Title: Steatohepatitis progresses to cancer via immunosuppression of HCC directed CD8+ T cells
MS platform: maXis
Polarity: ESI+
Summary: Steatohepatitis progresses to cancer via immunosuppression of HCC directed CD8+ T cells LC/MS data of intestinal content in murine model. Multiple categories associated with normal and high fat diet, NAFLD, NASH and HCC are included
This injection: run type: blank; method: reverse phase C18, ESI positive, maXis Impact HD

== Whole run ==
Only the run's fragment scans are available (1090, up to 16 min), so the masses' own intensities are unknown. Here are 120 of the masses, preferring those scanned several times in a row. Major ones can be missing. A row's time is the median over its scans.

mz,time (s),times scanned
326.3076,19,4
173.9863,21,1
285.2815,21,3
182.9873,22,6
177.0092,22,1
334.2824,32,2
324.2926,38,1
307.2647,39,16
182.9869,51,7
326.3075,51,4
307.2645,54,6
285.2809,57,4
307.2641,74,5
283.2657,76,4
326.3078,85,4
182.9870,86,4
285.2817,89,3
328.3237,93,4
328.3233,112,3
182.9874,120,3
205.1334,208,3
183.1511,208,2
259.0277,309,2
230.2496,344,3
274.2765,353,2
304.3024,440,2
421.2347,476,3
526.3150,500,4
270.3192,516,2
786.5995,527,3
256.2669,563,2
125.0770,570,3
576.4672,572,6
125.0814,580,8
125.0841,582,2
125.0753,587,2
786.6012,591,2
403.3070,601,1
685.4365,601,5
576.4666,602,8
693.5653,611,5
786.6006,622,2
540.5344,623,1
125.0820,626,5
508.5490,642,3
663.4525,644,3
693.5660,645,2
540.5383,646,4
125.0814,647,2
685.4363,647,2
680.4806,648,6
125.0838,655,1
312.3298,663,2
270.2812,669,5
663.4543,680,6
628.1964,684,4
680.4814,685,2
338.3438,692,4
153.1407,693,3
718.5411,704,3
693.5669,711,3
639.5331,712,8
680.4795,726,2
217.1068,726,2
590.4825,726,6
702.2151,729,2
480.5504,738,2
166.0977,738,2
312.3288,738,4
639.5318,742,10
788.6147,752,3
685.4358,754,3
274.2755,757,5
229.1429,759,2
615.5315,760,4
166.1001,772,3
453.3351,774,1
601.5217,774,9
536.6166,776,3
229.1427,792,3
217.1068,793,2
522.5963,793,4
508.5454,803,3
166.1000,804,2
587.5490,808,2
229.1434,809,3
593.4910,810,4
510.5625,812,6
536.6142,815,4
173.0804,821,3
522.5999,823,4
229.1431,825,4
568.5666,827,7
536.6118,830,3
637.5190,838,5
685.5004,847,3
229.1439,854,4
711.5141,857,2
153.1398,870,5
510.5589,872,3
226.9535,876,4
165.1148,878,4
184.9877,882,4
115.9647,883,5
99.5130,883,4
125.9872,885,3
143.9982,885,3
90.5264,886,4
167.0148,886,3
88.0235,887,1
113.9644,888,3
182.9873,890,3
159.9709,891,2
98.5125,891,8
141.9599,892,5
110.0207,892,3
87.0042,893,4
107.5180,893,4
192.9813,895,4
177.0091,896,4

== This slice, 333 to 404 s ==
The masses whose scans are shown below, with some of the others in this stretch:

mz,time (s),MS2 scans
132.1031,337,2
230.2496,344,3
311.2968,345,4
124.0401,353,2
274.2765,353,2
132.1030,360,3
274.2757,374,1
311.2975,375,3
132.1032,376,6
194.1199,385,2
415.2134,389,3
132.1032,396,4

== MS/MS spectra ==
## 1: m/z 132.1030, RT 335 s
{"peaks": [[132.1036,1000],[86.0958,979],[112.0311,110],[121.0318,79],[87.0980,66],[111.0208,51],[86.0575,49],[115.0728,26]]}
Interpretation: Low-mass fragments fit 86.0958 C5H12N+. Often a marker: 86.0958 (leucine or isoleucine immonium); isomers are possible. Ranked ion formulas (unconfirmed): C6H14NO2+ 0.35. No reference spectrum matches.

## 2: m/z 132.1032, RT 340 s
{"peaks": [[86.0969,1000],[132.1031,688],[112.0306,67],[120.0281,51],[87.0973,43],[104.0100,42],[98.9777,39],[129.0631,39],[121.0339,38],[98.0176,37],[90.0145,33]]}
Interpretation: C6H14NO2+; most likely C6H13NO2 as [M+H]+. No structure assigned. Class: Carboxylic acids and derivatives. A better scan would help confirm this.
Peak formulas, by exact mass: 132.1031 = C6H14NO2+ precursor; 86.0969 = C5H12N+
Possible structures for C6H13NO2 [M+H]+ (probability): Leucine, CC(C)CC(N)C(=O)O, p=23%; something else, p=77%

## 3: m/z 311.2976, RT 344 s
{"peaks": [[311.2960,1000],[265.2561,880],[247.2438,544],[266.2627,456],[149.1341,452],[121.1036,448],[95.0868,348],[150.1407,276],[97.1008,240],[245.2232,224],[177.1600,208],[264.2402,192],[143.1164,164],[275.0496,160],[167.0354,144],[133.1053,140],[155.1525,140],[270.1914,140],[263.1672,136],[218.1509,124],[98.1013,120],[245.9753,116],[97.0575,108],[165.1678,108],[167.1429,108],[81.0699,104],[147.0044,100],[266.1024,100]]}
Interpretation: Tentative composition C20H39O2+. A better scan would help confirm this. Some main peaks are unassigned, so the spectrum may be mixed.

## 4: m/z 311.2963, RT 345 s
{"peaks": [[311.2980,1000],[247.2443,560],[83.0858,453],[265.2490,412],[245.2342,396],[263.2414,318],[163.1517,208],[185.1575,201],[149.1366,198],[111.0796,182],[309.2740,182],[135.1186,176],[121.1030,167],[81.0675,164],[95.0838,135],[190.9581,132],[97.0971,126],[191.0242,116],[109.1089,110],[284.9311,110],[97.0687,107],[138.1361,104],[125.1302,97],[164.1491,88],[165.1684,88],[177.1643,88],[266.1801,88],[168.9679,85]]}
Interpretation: C20H39O2+; most likely C20H38O2 as [M+H]+. No structure assigned. Some main peaks are unassigned, so the spectrum may be mixed.

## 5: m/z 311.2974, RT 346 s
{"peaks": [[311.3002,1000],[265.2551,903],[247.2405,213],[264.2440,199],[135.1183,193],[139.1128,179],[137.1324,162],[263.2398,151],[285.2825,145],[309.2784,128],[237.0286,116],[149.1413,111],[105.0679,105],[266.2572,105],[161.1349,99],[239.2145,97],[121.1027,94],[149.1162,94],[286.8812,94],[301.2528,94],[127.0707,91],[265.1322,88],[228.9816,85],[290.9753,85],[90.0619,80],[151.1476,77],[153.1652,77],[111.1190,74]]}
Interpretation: Losses from the precursor: C2H6O to 265.2551. Low-mass fragments fit 153.1652 C11H21+. Ranked ion formulas (unconfirmed): C20H39O2+ 0.30. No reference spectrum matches.

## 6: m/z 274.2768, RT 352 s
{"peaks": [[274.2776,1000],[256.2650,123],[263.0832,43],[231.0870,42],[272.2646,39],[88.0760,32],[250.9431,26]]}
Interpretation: Losses from the precursor: H2O to 256.2650. Low-mass fragments fit 88.0760 C4H10NO+. No formula scored well. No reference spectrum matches.

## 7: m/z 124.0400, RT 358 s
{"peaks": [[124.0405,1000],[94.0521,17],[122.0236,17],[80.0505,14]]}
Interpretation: Composition C6H6NO2+; not identified further. A better scan would help confirm this.

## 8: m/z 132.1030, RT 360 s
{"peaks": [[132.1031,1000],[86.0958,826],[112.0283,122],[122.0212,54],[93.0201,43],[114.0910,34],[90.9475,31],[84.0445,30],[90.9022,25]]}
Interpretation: Tentatively Leucine, CC(C)CC(N)C(=O)O or a related isomer (C6H13NO2, [M+H]+). Class: Carboxylic acids and derivatives.
Peak formulas, by exact mass: 132.1031 = C6H14NO2+ precursor; 114.0910 = C6H12NO+; 86.0958 = C5H12N+

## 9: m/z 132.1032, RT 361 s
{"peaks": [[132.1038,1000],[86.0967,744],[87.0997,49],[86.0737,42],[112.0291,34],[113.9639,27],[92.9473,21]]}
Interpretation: Losses from the precursor: CH2O2 to 86.0967. Low-mass fragments fit 86.0967 C5H12N+. Often a marker: 86.0967 (leucine or isoleucine immonium); isomers are possible. Ranked ion formulas (unconfirmed): C6H14NO2+ 0.29. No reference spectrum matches.

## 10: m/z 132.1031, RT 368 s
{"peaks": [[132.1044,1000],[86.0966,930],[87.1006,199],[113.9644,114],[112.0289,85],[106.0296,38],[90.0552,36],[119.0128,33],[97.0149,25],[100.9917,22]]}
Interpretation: Losses from the precursor: CH2O2 to 86.0966. Low-mass fragments fit 86.0966 C5H12N+. Often a marker: 86.0966 (leucine or isoleucine immonium); isomers are possible. Ranked ion formulas (unconfirmed): C6H14NO2+ 0.12. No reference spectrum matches.

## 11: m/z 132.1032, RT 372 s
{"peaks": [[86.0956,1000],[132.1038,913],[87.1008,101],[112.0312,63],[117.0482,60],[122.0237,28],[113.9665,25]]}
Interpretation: Ranked ion formulas (unconfirmed): C6H14NO2+ 0.24. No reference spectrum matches.

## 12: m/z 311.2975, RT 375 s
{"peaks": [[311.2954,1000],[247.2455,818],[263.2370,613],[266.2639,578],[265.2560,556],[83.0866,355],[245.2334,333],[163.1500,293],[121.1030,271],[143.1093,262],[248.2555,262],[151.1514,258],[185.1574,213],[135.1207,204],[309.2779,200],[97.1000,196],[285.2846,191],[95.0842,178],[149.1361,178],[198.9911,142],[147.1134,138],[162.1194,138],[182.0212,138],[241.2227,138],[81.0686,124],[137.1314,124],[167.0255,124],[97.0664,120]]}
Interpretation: Tentative composition C20H39O2+. Some main peaks are unassigned, so the spectrum may be mixed.

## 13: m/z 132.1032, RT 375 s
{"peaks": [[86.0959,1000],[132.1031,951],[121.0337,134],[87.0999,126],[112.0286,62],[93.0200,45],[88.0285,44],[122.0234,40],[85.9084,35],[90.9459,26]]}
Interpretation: C6H14NO2+; most likely C6H13NO2 as [M+H]+. No structure assigned. Class: Carboxylic acids and derivatives. A better scan would help confirm this.
Peak formulas, by exact mass: 132.1031 = C6H14NO2+ precursor; 86.0959 = C5H12N+
Possible structures for C6H13NO2 [M+H]+ (probability): Leucine, CC(C)CC(N)C(=O)O, p=31%; something else, p=69%

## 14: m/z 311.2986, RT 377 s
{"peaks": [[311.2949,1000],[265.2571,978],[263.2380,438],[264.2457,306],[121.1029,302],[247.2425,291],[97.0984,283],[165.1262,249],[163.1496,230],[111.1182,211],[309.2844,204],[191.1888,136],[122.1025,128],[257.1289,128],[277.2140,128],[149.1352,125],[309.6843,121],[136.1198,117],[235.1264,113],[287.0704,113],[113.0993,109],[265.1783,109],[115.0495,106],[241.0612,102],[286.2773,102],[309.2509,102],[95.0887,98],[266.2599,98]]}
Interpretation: Losses from the precursor: C2H6O to 265.2571. Low-mass fragments fit 111.1182 C8H15+. No formula scored well. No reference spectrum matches.

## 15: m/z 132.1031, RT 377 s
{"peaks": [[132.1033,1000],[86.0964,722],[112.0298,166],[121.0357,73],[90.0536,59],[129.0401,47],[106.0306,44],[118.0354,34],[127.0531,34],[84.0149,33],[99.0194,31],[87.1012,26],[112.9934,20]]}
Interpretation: C6H14NO2+; most likely C6H13NO2 as [M+H]+. No structure assigned. A better scan would help confirm this.
Peak formulas, by exact mass: 132.1033 = C6H14NO2+ precursor; 90.0536 = C3H8NO2+; 86.0964 = C5H12N+
Possible structures for C6H13NO2 [M+H]+ (probability): Isoleucine, CCC(C)C(N)C(=O)O, p=23%; Leucine, CC(C)CC(N)C(=O)O, p=4%; something else, p=73%

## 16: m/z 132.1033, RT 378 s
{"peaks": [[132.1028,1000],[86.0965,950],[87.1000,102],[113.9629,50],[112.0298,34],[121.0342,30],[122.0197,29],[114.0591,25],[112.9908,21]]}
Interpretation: Tentatively Leucine, CC(C)CC(N)C(=O)O or a related isomer (C6H13NO2, [M+H]+). Class: Carboxylic acids and derivatives.
Peak formulas, by exact mass: 132.1028 = C6H14NO2+ precursor; 86.0965 = C5H12N+

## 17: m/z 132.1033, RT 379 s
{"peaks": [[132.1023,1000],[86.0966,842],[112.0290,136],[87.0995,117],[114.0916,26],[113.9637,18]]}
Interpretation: Tentatively Leucine, CC(C)CC(N)C(=O)O or a related isomer (C6H13NO2, [M+H]+). Class: Carboxylic acids and derivatives.
Peak formulas, by exact mass: 132.1023 = C6H14NO2+ precursor; 86.0966 = C5H12N+

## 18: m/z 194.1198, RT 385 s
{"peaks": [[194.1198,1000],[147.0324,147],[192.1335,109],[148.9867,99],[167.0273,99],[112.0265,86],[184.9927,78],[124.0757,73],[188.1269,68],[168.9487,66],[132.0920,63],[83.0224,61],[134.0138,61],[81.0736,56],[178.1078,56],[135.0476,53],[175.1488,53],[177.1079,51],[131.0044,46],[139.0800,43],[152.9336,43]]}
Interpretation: Tentative composition C11H16NO2+. A better scan would help confirm this.

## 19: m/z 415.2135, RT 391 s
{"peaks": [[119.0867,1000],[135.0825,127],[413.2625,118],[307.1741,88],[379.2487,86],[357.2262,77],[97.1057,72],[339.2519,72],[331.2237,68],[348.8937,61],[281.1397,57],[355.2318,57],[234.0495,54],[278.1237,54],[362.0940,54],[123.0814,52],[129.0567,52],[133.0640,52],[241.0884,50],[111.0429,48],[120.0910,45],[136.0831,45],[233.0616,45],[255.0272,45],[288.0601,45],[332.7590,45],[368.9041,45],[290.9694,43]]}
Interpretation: Composition C24H31O6+; not identified further. A better scan would help confirm this.
Peak formulas, by exact mass: 331.2237 = C21H31O3+; 281.1397 = C15H21O5+; 241.0884 = C15H13O3+; 133.0640 = C9H9O+; 123.0814 = C8H11O+; 119.0867 = C9H11+; 111.0429 = C6H7O2+

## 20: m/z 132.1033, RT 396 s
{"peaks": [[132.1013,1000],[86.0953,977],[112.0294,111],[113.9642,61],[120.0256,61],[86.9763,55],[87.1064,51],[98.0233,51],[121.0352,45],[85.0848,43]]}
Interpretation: Tentatively Leucine, CC(C)CC(N)C(=O)O or a related isomer (C6H13NO2, [M+H]+). Class: Carboxylic acids and derivatives. A better scan would help confirm this.
Peak formulas, by exact mass: 132.1013 = C6H14NO2+ precursor; 86.0953 = C5H12N+

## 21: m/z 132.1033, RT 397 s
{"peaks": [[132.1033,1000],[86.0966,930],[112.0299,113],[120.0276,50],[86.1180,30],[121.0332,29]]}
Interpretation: C6H14NO2+; most likely C6H13NO2 as [M+H]+. No structure assigned. Class: Carboxylic acids and derivatives. A better scan would help confirm this.
Peak formulas, by exact mass: 132.1033 = C6H14NO2+ precursor; 86.0966 = C5H12N+
Possible structures for C6H13NO2 [M+H]+ (probability): Leucine, CC(C)CC(N)C(=O)O, p=37%; Isoleucine, CCC(C)C(N)C(=O)O, p=7%; something else, p=56%

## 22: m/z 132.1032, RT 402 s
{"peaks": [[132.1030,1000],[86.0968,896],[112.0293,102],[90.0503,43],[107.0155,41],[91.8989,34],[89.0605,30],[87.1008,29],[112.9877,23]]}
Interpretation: C6H14NO2+; most likely C6H13NO2 as [M+H]+. No structure assigned. Class: Carboxylic acids and derivatives. A better scan would help confirm this.
Peak formulas, by exact mass: 132.1030 = C6H14NO2+ precursor; 86.0968 = C5H12N+
Possible structures for C6H13NO2 [M+H]+ (probability): Leucine, CC(C)CC(N)C(=O)O, p=41%; Isoleucine, CCC(C)C(N)C(=O)O, p=8%; something else, p=51%

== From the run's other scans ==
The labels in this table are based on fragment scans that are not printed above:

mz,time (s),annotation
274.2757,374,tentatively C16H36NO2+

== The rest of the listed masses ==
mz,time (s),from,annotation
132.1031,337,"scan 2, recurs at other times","probably C6H13NO2 [M+H]+ (perhaps background, or a peak's tail)"
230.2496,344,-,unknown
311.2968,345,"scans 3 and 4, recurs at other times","probably C20H38O2 [M+H]+ (the spectrum may be mixed) (perhaps background, or a peak's tail)"
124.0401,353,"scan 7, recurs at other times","probably C6H6NO2+ (perhaps background, or a peak's tail)"
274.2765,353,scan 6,unknown
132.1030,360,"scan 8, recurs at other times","tentatively Leucine or an isomer, C6H13NO2 [M+H]+ (perhaps background, or a peak's tail)"
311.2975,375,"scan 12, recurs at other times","tentatively C20H39O2+ (the spectrum may be mixed) (perhaps background, or a peak's tail)"
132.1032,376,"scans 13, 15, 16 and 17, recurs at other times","tentatively Leucine or an isomer, C6H13NO2 [M+H]+ (perhaps background, or a peak's tail)"
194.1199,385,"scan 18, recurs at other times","tentatively C11H16NO2+ (perhaps background, or a peak's tail)"
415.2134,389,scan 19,probably C24H31O6+
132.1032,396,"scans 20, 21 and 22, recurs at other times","tentatively Leucine or an isomer, C6H13NO2 [M+H]+ (perhaps background, or a peak's tail)"